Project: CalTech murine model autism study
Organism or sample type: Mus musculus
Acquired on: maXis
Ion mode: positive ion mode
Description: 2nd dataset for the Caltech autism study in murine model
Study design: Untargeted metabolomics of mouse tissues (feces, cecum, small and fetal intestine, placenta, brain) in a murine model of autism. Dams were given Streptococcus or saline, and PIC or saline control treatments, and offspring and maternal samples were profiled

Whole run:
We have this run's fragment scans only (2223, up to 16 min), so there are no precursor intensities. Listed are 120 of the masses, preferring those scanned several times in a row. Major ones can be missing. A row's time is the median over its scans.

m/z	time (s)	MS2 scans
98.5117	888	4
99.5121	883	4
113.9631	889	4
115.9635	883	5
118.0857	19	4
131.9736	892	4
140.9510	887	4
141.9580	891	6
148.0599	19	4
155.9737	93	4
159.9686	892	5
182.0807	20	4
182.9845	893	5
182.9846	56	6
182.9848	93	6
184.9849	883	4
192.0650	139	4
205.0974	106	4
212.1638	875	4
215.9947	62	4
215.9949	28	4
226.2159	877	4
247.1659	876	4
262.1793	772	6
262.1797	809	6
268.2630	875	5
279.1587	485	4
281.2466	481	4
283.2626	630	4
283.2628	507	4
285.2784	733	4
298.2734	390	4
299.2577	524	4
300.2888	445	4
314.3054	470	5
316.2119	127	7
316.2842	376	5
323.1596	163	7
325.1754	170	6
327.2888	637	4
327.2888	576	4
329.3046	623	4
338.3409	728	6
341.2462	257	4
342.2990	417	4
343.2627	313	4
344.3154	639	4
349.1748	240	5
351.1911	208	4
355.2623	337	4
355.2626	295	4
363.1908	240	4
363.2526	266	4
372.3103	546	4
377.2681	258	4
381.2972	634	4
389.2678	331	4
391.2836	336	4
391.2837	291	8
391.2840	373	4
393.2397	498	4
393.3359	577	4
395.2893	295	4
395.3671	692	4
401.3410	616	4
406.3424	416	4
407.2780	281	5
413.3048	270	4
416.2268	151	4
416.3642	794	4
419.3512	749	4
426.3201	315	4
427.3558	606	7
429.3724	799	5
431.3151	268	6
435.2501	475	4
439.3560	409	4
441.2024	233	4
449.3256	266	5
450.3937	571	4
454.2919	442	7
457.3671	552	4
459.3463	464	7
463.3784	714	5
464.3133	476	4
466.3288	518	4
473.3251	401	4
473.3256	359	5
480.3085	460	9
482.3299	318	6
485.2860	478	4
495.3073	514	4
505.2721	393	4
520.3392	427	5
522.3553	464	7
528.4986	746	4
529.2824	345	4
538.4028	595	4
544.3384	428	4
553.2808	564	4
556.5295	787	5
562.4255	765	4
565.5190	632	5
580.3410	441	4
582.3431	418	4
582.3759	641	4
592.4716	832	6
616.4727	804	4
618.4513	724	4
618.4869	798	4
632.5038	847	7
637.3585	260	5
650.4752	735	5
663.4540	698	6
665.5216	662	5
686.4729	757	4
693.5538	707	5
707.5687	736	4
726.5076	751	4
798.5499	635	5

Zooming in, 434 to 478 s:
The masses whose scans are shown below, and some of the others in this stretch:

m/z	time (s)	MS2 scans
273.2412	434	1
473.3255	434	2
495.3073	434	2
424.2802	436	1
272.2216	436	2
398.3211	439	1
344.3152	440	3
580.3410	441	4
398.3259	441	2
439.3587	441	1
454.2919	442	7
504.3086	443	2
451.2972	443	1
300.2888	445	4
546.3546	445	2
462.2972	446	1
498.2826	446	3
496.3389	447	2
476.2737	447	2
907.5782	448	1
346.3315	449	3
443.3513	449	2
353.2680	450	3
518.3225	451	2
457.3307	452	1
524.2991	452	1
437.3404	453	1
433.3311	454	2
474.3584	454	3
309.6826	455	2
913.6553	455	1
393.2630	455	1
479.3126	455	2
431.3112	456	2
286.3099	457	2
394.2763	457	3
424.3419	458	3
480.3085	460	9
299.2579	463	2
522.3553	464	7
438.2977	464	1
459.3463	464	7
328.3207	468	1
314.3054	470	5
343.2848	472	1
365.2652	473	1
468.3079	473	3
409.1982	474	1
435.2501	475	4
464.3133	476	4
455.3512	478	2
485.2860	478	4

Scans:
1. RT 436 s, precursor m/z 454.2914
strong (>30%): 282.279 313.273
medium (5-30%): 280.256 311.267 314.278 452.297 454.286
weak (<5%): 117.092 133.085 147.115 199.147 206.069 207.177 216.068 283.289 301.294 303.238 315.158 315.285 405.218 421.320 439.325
Level 3: LPE 16:0 | C21H44NO7P | [M+H]+. Branching and the place of the chain on the backbone are not determined.
Assigned peaks:
m/z 282.279 C18H36NO+
m/z 313.273 C19H37O3+
m/z 454.286 C21H45NO7P+ (precursor)

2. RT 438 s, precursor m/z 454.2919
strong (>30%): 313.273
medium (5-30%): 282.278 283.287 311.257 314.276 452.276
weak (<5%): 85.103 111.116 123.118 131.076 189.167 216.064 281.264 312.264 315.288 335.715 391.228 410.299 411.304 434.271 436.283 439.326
Level 3: LPE 16:0 | C21H44NO7P | [M+H]+. The spectrum gives chain length, not branching or attachment site.
Assigned peaks:
m/z 282.278 C18H36NO+
m/z 311.257 C19H35O3+
m/z 313.273 C19H37O3+
m/z 410.299 C20H45NO5P+

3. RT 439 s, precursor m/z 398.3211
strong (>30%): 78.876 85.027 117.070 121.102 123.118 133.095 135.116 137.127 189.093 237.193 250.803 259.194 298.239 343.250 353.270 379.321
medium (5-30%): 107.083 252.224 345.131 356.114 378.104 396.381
Low-mass fragments fit 135.116 C10H15+, 117.070 C9H9+.

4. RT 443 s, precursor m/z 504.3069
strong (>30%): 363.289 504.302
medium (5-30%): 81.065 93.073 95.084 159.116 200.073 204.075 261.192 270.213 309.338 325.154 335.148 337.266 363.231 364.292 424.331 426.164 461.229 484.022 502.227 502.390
lysophosphatidylethanolamine; LPE 20:3; C25H46NO7P; [M+H]+. The chain is known only by its carbons and double bonds.
Assigned peaks:
m/z 159.116 C12H15+
m/z 363.289 C23H39O3+
m/z 504.302 C25H47NO7P+ (precursor)

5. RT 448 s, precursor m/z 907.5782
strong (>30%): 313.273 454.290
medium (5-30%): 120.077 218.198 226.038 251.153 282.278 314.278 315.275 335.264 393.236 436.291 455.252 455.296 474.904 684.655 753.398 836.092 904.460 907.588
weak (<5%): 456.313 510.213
Tentative composition C42H89N2O14P2+. Confidence 0.72.
Assigned peaks:
m/z 226.038 C6H14NO4P2+
m/z 251.153 C17H19N2+
m/z 282.278 C18H36NO+
m/z 313.273 C19H37O3+
m/z 393.236 C21H33N2O5+
m/z 436.291 C21H42NO8+
m/z 454.290 C21H45NO7P+

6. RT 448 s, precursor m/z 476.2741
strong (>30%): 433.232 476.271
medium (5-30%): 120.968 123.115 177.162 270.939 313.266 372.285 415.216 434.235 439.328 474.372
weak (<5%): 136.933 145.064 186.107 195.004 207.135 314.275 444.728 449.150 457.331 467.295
Tentatively the lipid LPE 16:0 (C21H44NO7P, [M+Na]+). Confidence 0.53.
Assigned peaks:
m/z 120.968 C2H2O4P+
m/z 123.115 C9H15+
m/z 145.064 C10H9O+
m/z 177.162 C13H21+
m/z 207.135 C11H20NaO2+
m/z 433.232 C19H39NaO7P+
m/z 476.271 C21H44NNaO7P+ (precursor)

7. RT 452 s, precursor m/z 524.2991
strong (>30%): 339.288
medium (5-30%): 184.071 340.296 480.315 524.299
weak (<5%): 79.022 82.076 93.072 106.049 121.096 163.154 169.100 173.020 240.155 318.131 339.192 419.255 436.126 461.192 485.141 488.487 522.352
The ion is C24H47NO9P+. Confidence 0.92.
Assigned peaks:
m/z 339.288 C21H39O3+
m/z 524.299 C24H47NO9P+ (precursor)

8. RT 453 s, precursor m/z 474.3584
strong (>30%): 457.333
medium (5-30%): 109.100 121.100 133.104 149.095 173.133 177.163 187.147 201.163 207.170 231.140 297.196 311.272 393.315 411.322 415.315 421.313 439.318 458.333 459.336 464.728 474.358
Tentative composition C29H48NO4+. This scan alone may not settle the call.

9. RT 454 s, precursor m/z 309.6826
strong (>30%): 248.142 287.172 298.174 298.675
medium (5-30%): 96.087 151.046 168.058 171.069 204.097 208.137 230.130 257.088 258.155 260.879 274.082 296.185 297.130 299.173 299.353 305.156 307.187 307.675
Unassigned.

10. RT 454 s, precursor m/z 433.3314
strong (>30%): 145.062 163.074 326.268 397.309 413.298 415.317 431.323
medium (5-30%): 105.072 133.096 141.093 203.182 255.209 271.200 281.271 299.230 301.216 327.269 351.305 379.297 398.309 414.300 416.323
The ion is C27H45O4+. Some main peaks are unassigned, so the spectrum may be mixed.

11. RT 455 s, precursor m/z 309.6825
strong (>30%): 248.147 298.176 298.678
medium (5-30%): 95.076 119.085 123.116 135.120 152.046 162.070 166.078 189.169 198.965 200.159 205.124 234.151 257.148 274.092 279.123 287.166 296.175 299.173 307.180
Unassigned.

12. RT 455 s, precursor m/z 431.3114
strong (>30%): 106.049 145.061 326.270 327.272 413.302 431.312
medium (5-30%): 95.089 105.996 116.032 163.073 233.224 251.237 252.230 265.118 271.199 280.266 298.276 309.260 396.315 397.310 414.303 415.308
Tentative composition C22H43N2O6+. This scan alone may not settle the call.

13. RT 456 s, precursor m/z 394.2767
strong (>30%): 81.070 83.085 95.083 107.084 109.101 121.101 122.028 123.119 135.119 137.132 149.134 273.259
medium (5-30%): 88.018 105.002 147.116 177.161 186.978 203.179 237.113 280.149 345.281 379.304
Tentative composition C23H40NO2S+. This scan alone may not settle the call.

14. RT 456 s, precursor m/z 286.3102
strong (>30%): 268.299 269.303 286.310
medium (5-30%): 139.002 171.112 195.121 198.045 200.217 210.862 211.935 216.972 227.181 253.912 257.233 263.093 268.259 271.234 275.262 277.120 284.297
Likely the lipid SPB 18:0;O (C18H39NO, [M+H]+).

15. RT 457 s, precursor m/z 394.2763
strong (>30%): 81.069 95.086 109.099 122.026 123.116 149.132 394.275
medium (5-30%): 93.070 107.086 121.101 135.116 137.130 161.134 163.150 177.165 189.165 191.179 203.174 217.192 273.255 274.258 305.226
[M+H]+ of C23H39NO2S; a weak lead is S-geranylgeranyl-cysteine, CC(C)=CCCC(C)=CCCC(C)=CCCC(C)=CCSCC(N)C(=O)O or something close to it. Confidence 0.51.
Structure candidates for C23H39NO2S [M+H]+, most likely first:
S-geranylgeranyl-cysteine, CC(C)=CCCC(C)=CCCC(C)=CCCC(C)=CCSCC(N)C(=O)O (0.34)
CC(C)=CCCC(C)=CCC(C=C(C)CCC=C(C)C)SCC(N)C(=O)O (0.06)
CC(C)=CCCC(C)=CCCC(C)=CCCC(C)=CCNC(CS)C(=O)O (0.05)
CC(C)=CCCC(C)=CCCC(C)=CCCC(C)=CCOC(=O)C(N)CS (0.03)
other (0.52)
Assigned peaks:
m/z 81.069 C6H9+
m/z 93.070 C7H9+
m/z 95.086 C7H11+
m/z 107.086 C8H11+
m/z 121.101 C9H13+
m/z 122.026 C3H8NO2S+
m/z 123.116 C9H15+
m/z 135.116 C10H15+
m/z 149.132 C11H17+
m/z 191.179 C14H23+
m/z 394.275 C23H40NO2S+ (precursor)

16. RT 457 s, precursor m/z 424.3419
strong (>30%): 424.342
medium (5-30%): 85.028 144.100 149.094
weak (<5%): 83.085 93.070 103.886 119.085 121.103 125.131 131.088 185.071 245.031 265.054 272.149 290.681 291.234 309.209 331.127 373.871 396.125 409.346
Tentative composition C25H46NO4+.

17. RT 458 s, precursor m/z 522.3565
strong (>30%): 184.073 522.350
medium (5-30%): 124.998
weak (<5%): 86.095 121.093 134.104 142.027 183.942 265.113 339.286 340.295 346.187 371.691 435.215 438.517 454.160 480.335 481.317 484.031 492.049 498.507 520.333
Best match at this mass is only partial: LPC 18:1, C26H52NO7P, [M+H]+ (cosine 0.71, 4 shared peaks).

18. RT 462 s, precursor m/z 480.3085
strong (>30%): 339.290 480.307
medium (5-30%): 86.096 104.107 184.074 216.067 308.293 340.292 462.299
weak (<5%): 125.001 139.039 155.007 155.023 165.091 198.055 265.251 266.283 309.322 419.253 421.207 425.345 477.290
The ion is C23H47NO7P+. This scan alone may not settle the call.

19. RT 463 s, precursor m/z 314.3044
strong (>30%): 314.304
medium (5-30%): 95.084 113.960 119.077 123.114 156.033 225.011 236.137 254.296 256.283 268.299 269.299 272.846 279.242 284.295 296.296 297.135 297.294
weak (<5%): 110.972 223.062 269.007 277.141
The ion is C19H40NO2+.

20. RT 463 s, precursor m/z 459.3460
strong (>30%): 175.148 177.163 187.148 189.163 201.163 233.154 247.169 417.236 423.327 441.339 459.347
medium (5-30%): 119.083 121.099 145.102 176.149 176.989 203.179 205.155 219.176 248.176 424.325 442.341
The ion is C29H47O4+. This scan alone may not settle the call.

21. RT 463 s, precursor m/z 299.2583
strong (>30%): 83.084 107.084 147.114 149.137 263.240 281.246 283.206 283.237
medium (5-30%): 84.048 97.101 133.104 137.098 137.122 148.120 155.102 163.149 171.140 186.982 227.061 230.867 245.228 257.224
Tentatively FA 18:1+1O, CCCCCCCCC1OC1CCCCCCCC(=O)O (C18H34O3, [M+H]+). Some main peaks are unassigned, so the spectrum may be mixed.

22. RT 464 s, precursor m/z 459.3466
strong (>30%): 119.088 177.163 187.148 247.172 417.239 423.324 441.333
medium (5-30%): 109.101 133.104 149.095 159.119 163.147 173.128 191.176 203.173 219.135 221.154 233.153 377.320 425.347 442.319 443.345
Losses from the precursor: NH3 to 442.319, 2 H2O to 423.324. Low-mass fragments fit 173.128 C8H17N2O2+, 109.101 C8H13+.

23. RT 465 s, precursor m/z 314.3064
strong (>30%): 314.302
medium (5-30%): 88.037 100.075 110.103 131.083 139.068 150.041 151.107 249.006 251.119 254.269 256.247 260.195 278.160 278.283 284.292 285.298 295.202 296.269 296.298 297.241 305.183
The ion is C19H40NO2+. This scan alone may not settle the call.

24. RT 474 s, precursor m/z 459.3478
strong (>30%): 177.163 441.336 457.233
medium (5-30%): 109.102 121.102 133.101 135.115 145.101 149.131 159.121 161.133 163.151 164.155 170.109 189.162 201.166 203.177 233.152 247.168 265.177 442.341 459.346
Ion C29H47O4+, likely [M+H]+ of C29H46O4; structure open. Confidence 0.89.
Assigned peaks:
m/z 109.102 C8H13+
m/z 121.102 C9H13+
m/z 133.101 C10H13+
m/z 145.101 C11H13+
m/z 177.163 C13H21+
m/z 189.162 C14H21+
m/z 233.152 C15H21O2+
m/z 247.168 C16H23O2+
m/z 441.336 C29H45O3+
m/z 459.346 C29H47O4+ (precursor)

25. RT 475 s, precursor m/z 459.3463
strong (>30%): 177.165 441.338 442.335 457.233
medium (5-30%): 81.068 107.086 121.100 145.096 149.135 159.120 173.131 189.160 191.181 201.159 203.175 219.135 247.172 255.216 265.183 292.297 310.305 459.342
Tentative composition C29H47O4+. This scan alone may not settle the call.

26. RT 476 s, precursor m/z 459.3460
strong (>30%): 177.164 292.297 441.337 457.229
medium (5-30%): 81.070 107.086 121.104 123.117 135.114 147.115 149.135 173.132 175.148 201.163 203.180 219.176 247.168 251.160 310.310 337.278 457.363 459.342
The ion is C29H47O4+.

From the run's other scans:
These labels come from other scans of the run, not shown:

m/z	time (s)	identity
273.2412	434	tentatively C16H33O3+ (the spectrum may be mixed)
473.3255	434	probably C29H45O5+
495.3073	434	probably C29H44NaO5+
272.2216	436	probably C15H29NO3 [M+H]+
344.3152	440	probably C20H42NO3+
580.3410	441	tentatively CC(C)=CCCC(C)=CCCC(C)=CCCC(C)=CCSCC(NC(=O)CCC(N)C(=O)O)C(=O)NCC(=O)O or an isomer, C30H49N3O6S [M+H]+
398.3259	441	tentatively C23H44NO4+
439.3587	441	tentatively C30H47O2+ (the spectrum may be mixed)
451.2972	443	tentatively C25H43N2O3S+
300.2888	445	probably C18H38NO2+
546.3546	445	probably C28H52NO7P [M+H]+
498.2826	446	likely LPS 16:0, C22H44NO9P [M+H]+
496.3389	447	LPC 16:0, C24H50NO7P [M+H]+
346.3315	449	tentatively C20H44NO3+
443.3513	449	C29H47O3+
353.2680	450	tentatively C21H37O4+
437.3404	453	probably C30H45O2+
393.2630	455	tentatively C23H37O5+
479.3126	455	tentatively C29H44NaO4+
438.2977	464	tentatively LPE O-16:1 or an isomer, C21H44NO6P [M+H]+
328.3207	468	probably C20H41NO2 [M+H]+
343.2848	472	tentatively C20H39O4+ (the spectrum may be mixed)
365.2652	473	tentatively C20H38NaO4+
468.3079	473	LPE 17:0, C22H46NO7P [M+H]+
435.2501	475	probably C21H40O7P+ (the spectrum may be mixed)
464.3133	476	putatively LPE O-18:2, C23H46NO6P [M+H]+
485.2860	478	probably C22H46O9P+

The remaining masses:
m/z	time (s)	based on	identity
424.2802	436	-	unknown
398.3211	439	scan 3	unknown
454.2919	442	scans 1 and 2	LPE 16:0, C21H44NO7P [M+H]+
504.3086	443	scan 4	LPE 20:3, C25H46NO7P [M+H]+
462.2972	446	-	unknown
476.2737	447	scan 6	tentatively LPE 16:0, C21H44NO7P [M+Na]+
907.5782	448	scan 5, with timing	probably [2M+H]+ of the molecule that gives 476.2737 (tentatively LPE 16:0)
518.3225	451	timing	probably [M+Na]+ of the molecule that gives 496.3389 (LPC 16:0)
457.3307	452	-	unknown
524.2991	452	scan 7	C24H47NO9P+
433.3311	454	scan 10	probably C27H45O4+ (the spectrum may be mixed)
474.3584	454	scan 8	tentatively C29H48NO4+
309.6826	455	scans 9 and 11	unknown
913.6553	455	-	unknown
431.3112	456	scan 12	tentatively C22H43N2O6+
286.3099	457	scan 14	likely SPB 18:0;O, C18H39NO [M+H]+
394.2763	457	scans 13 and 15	tentatively S-geranylgeranyl-cysteine or an isomer, C23H39NO2S [M+H]+
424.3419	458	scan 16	tentatively C25H46NO4+
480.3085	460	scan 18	probably C23H47NO7P+
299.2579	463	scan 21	tentatively FA 18:1+1O, C18H34O3 [M+H]+ (the spectrum may be mixed)
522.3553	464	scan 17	unknown
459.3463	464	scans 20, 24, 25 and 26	probably C29H46O4 [M+H]+
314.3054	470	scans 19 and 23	probably C19H40NO2+
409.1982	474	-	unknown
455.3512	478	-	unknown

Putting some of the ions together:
- At 447 s, 2 masses probably come from one molecule, LPC 16:0 (C24H50NO7P): 496.3389 [M+H]+ and 518.3225 [M+Na]+.
- At 447 s, 2 masses probably come from one molecule, tentatively LPE 16:0 (C21H44NO7P): 476.2737 [M+Na]+ and 907.5782 [2M+H]+.